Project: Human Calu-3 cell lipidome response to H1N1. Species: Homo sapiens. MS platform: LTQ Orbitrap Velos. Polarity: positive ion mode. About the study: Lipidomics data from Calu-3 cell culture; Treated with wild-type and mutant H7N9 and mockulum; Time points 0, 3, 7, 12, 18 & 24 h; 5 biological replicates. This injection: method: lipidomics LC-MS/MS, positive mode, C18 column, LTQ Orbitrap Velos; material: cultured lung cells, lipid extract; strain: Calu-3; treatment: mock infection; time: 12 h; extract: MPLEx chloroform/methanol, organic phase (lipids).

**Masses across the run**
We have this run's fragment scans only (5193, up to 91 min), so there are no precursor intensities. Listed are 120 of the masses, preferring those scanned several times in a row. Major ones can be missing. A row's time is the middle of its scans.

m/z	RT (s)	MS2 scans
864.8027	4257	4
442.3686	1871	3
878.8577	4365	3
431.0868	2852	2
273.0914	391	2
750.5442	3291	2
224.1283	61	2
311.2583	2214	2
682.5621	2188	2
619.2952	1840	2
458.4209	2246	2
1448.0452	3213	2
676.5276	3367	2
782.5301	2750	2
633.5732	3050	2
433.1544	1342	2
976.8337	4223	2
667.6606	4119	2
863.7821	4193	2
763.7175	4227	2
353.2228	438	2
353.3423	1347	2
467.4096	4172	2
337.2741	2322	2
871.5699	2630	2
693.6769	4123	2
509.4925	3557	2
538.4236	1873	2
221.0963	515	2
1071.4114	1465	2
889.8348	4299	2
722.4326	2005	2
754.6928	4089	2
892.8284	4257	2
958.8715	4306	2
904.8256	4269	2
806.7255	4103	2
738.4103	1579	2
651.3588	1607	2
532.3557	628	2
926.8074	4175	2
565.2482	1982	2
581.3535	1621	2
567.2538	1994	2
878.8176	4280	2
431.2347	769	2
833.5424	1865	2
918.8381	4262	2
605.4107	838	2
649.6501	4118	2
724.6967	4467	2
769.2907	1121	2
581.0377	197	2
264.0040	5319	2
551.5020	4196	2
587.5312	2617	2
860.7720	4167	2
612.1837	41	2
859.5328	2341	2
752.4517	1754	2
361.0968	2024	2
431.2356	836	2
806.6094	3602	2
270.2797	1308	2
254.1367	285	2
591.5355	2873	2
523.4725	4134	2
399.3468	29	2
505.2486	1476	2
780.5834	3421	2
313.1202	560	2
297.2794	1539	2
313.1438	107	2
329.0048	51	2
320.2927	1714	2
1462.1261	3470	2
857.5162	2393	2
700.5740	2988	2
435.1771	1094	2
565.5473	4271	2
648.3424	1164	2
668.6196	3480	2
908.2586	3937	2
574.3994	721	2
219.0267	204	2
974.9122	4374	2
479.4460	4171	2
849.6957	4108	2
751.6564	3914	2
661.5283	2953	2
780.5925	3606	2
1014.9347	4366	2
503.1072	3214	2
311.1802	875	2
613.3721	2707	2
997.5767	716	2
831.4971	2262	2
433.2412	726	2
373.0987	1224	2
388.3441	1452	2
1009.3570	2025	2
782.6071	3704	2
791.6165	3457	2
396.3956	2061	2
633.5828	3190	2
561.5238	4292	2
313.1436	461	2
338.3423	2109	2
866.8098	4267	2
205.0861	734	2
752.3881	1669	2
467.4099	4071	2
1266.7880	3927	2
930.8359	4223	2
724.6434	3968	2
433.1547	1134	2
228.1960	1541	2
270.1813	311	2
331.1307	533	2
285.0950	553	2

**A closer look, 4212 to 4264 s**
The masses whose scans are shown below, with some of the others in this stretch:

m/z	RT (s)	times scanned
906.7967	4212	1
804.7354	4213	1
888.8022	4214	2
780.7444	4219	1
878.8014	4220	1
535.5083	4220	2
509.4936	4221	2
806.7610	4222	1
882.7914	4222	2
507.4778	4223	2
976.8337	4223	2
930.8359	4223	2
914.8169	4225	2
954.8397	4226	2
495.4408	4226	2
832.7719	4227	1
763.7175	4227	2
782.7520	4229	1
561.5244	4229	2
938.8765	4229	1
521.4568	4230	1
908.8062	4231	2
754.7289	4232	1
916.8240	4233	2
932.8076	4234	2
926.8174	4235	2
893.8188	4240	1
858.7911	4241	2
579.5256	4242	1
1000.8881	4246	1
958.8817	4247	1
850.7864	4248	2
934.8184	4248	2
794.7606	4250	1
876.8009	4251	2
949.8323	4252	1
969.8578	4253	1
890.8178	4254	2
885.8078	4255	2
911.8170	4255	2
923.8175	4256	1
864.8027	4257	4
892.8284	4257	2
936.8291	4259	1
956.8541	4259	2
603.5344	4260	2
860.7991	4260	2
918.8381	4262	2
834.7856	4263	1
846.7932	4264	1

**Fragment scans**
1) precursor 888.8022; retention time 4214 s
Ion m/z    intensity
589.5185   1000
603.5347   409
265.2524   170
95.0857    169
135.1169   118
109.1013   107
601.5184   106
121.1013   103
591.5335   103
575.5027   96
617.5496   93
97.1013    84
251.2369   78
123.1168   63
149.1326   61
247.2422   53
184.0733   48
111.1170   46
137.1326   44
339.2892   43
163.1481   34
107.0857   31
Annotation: triacylglycerol; TG 53:3; C56H102O6; [M+NH4]+. Sum composition; the individual chains are not resolved.
Fragment ions:
m/z 95.0857 C7H11+
m/z 97.1013 C7H13+
m/z 109.1013 C8H13+
m/z 111.1170 C8H15+
m/z 121.1013 C9H13+
m/z 123.1168 C9H15+
m/z 135.1169 C10H15+
m/z 137.1326 C10H17+
m/z 149.1326 C11H17+
m/z 247.2422 C18H31+
m/z 251.2369 C17H31O+
m/z 265.2524 C18H33O+
m/z 339.2892 C21H39O3+
m/z 575.5027 C37H67O4+
m/z 589.5185 C38H69O4+
m/z 591.5335 C38H71O4+
m/z 601.5184 C39H69O4+
m/z 603.5347 C39H71O4+
m/z 617.5496 C40H73O4+

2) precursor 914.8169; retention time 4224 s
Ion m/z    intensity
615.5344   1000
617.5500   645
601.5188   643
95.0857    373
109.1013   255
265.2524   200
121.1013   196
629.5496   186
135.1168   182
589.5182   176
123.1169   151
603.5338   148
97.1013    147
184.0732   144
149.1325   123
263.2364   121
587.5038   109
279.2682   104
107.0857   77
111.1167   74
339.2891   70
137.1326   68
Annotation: triacylglycerol; TG 55:4; C58H104O6; [M+NH4]+.
Fragment ions:
m/z 95.0857 C7H11+
m/z 97.1013 C7H13+
m/z 107.0857 C8H11+
m/z 109.1013 C8H13+
m/z 111.1167 C8H15+
m/z 121.1013 C9H13+
m/z 123.1169 C9H15+
m/z 135.1168 C10H15+
m/z 137.1326 C10H17+
m/z 149.1325 C11H17+
m/z 263.2364 C18H31O+
m/z 265.2524 C18H33O+
m/z 279.2682 C19H35O+
m/z 339.2891 C21H39O3+
m/z 587.5038 C38H67O4+
m/z 589.5182 C38H69O4+
m/z 601.5188 C39H69O4+
m/z 603.5338 C39H71O4+
m/z 615.5344 C40H71O4+
m/z 617.5500 C40H73O4+
m/z 629.5496 C41H73O4+

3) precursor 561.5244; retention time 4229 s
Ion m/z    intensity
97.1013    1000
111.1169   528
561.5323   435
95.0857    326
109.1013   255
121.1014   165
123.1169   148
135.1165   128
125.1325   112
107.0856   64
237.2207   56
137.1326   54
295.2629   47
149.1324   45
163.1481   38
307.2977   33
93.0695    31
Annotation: Ranked ion formulas (unconfirmed): C37H69O3+, score 0.85. If C37H69O3+: assigned product ions: 295.2629 C19H35O2+, 237.2207 C16H29O+, 149.1324 C11H17+, 137.1326 C10H17+, 135.1165 C10H15+, 125.1325 C9H17+, 123.1169 C9H15+, 121.1014 C9H13+, 111.1169 C8H15+, 109.1013 C8H13+, 107.0856 C8H11+, 97.1013 C7H13+, 95.0857 C7H11+.

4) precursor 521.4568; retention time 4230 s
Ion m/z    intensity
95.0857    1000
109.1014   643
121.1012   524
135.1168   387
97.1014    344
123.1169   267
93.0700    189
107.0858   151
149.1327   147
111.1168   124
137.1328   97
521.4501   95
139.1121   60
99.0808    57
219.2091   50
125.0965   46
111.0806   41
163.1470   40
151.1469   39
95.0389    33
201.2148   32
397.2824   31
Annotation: Ion C33H61O4+, likely [M+H-H2O]+ of C33H62O5; structure open. Class: Glycerolipids.
Fragment ions:
m/z 93.0700 C7H9+
m/z 95.0857 C7H11+
m/z 97.1014 C7H13+
m/z 99.0808 C6H11O+
m/z 107.0858 C8H11+
m/z 109.1014 C8H13+
m/z 111.0806 C7H11O+
m/z 111.1168 C8H15+
m/z 121.1012 C9H13+
m/z 123.1169 C9H15+
m/z 125.0965 C8H13O+
m/z 135.1168 C10H15+
m/z 137.1328 C10H17+
m/z 139.1121 C9H15O+
m/z 149.1327 C11H17+

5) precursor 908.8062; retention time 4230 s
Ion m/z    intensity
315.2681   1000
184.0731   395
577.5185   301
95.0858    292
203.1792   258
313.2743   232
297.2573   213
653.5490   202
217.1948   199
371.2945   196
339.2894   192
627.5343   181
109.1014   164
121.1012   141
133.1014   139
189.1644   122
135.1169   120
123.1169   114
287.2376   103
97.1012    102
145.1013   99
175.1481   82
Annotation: Small ions: 145.1013 C11H13+, 135.1169 C10H15+, 133.1014 C10H13+, 123.1169 C9H15+, 121.1012 C9H13+, 109.1014 C8H13+, 97.1012 C7H13+, 95.0858 C7H11+.

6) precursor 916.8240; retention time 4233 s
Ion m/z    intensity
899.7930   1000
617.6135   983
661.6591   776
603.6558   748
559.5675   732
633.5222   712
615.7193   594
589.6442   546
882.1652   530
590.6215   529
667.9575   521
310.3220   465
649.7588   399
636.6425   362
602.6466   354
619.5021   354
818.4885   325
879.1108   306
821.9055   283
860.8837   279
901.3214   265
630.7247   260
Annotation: Composition C58H108NO6+; not identified further. What was isolated is the M+2 isotope of that ion.

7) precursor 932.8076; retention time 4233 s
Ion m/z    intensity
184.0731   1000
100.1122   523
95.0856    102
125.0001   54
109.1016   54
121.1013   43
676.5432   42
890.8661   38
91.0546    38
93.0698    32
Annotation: Small ions: 109.1016 C8H13+, 100.1122 C6H14N+, 95.0856 C7H11+.

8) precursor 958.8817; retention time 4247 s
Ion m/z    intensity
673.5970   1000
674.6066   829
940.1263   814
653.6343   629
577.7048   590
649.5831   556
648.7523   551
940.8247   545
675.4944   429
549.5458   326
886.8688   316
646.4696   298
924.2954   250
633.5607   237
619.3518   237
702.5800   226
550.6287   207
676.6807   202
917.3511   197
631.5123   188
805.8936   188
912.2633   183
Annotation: Composition C61H116NO6+; not identified further.

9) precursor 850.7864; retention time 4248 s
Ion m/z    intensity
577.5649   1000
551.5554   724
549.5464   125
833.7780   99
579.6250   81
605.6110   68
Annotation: Best ion formula, uncertain: C53H104NO6+. A better scan would help confirm this.

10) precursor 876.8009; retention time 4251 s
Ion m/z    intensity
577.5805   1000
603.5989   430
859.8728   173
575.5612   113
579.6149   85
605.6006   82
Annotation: Composition C55H106NO6+; not identified further. Class: Glycerolipids. A better scan would help confirm this.

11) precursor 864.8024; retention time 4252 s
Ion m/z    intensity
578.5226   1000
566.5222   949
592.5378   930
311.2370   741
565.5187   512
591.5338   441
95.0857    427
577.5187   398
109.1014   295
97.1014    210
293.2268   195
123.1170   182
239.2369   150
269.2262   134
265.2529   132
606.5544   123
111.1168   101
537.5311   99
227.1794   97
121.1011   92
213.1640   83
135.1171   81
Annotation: triacylglycerol; TG 51:1; C54H102O6; [M+NH4]+. Only the total of carbons and double bonds is known.
Fragment ions:
m/z 95.0857 C7H11+
m/z 97.1014 C7H13+
m/z 109.1014 C8H13+
m/z 111.1168 C8H15+
m/z 121.1011 C9H13+
m/z 123.1170 C9H15+
m/z 135.1171 C10H15+
m/z 213.1640 C16H21+
m/z 227.1794 C17H23+
m/z 239.2369 C16H31O+
m/z 265.2529 C18H33O+
m/z 269.2262 C20H29+
m/z 293.2268 C22H29+
m/z 311.2370 C22H31O+
m/z 565.5187 C36H69O4+
m/z 577.5187 C37H69O4+
m/z 591.5338 C38H71O4+

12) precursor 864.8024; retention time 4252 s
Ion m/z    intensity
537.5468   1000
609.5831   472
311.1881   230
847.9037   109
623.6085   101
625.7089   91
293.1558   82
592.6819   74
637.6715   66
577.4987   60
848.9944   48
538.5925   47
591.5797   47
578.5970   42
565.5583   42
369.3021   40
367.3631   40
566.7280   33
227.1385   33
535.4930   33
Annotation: Best ion formula, uncertain: C54H106NO6+.
Fragment ions:
m/z 538.5925 C36H76NO+
m/z 565.5583 C37H73O3+
m/z 609.5831 C39H77O4+

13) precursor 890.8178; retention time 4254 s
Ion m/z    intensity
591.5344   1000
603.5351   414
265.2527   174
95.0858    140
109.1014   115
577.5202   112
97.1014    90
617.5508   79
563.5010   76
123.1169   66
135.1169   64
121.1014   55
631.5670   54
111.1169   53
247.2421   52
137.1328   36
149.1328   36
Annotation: triacylglycerol; TG 53:2; C56H104O6; [M+NH4]+.
Fragment ions:
m/z 95.0858 C7H11+
m/z 97.1014 C7H13+
m/z 109.1014 C8H13+
m/z 111.1169 C8H15+
m/z 121.1014 C9H13+
m/z 123.1169 C9H15+
m/z 135.1169 C10H15+
m/z 247.2421 C18H31+
m/z 265.2527 C18H33O+
m/z 563.5010 C36H67O4+
m/z 577.5202 C37H69O4+
m/z 591.5344 C38H71O4+
m/z 603.5351 C39H71O4+
m/z 617.5508 C40H73O4+
m/z 631.5670 C41H75O4+

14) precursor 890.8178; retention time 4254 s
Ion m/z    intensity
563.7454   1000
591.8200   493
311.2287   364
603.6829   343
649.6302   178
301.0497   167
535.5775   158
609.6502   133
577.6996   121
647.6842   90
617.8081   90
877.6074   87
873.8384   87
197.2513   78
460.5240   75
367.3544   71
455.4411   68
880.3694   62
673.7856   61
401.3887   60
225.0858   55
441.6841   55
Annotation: Best ion formula, uncertain: C56H108NO6+.

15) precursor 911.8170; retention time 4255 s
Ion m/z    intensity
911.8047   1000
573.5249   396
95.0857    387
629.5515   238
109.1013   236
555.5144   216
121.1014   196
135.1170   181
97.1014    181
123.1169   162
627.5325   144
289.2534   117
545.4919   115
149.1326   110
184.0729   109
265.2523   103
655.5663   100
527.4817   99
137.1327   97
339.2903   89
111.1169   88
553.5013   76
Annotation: Small ions: 149.1326 C11H17+, 137.1327 C10H17+, 135.1170 C10H15+, 123.1169 C9H15+, 121.1014 C9H13+, 111.1169 C8H15+, 109.1013 C8H13+, 97.1014 C7H13+, 95.0857 C7H11+.

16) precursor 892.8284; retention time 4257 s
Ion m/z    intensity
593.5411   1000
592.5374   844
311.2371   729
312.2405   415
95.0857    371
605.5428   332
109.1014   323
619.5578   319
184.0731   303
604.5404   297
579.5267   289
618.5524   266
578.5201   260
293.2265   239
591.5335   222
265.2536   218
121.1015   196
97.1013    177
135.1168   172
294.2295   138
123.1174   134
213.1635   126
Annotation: Small ions: 135.1168 C10H15+, 123.1174 C9H15+, 121.1015 C9H13+, 109.1014 C8H13+, 97.1013 C7H13+, 95.0857 C7H11+.

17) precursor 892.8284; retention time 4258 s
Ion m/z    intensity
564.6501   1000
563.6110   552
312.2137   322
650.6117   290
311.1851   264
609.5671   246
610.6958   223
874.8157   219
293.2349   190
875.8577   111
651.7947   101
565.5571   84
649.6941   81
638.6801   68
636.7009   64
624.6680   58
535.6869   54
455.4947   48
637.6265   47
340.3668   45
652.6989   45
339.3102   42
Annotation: Best ion formula, uncertain: C56H110NO6+. A better scan would help confirm this.

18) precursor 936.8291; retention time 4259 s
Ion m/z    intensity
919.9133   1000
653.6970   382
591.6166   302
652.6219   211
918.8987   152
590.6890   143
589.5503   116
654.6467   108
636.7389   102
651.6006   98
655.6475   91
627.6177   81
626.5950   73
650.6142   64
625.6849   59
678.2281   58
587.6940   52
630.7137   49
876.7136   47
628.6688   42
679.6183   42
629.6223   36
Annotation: Best ion formula, uncertain: C61H108NO5+. What was isolated is the M+2 isotope of that ion.

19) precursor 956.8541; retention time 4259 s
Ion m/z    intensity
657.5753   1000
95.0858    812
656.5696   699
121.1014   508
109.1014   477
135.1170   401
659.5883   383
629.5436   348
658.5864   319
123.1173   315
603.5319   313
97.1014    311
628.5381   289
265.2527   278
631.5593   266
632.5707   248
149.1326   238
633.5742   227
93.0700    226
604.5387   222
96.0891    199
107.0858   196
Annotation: Best ion formula, uncertain: C61H112NO6+. What was isolated is the M+2 isotope of that ion.

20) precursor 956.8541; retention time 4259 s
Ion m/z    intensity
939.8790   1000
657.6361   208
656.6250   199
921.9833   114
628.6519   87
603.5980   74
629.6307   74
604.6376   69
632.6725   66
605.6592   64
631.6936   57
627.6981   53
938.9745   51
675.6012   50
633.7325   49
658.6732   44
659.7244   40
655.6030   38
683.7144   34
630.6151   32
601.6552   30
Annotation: Best ion formula, uncertain: C61H112NO6+. What was isolated is the M+2 isotope of that ion.

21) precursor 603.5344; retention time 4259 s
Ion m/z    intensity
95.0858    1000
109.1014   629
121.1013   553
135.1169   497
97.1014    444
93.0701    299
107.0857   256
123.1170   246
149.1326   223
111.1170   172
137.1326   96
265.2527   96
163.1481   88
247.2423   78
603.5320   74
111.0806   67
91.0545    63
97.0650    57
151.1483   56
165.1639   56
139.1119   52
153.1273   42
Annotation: Composition C39H71O4+; not identified further. Class: Glycerolipids.
Fragment ions:
m/z 91.0545 C7H7+
m/z 93.0701 C7H9+
m/z 95.0858 C7H11+
m/z 97.0650 C6H9O+
m/z 97.1014 C7H13+
m/z 107.0857 C8H11+
m/z 109.1014 C8H13+
m/z 111.0806 C7H11O+
m/z 111.1170 C8H15+
m/z 121.1013 C9H13+
m/z 123.1170 C9H15+
m/z 135.1169 C10H15+
m/z 137.1326 C10H17+
m/z 139.1119 C9H15O+
m/z 149.1326 C11H17+
m/z 151.1483 C11H19+
m/z 153.1273 C10H17O+
m/z 163.1481 C12H19+
m/z 165.1639 C12H21+
m/z 247.2423 C18H31+
m/z 265.2527 C18H33O+
m/z 603.5320 C39H71O4+ (precursor)

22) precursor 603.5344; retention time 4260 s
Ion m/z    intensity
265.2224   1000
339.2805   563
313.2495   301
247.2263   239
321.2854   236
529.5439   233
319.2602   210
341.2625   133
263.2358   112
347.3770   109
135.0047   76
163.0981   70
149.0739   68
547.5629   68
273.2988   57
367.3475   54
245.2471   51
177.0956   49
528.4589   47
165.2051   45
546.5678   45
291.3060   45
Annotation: Composition C39H71O4+; not identified further. A better scan would help confirm this.

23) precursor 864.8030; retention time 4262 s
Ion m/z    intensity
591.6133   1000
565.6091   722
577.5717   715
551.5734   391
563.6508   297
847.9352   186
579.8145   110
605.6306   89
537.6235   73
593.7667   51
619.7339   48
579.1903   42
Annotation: Composition C54H106NO6+; not identified further. A better scan would help confirm this.

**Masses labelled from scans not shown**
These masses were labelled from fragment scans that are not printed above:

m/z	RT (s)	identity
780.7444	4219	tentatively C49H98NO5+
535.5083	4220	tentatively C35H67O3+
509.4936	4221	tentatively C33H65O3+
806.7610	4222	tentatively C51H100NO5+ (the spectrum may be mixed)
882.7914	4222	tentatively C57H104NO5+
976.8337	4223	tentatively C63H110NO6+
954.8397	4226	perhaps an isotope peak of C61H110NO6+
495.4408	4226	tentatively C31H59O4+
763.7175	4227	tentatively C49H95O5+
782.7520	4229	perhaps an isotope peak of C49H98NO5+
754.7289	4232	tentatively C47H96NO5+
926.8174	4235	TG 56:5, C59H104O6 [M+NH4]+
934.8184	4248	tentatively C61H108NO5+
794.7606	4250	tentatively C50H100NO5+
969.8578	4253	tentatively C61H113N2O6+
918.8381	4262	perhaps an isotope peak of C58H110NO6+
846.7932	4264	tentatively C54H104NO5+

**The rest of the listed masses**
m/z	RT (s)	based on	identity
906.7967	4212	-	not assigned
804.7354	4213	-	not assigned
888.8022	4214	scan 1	TG 53:3, C56H102O6 [M+NH4]+
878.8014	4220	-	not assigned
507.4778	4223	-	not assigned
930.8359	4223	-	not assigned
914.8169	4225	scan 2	TG 55:4, C58H104O6 [M+NH4]+
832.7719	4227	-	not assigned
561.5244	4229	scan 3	not assigned
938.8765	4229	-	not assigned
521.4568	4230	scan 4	probably C33H62O5 [M+H-H2O]+
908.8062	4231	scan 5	not assigned
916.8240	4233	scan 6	perhaps an isotope peak of C58H108NO6+
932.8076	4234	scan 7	not assigned
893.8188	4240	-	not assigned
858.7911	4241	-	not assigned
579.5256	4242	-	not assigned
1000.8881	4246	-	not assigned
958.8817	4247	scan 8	probably C61H116NO6+
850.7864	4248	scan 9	tentatively C53H104NO6+
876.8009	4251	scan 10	probably C55H106NO6+
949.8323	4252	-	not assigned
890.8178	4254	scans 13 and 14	TG 53:2, C56H104O6 [M+NH4]+
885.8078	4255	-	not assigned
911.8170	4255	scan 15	not assigned
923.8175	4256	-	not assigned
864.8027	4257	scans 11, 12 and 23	TG 51:1, C54H102O6 [M+NH4]+
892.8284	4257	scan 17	tentatively C56H110NO6+
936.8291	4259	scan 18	perhaps an isotope peak of C61H108NO5+
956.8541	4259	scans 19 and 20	perhaps an isotope peak of C61H112NO6+
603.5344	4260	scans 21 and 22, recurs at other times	C39H71O4+ (perhaps background, or a peak's tail)
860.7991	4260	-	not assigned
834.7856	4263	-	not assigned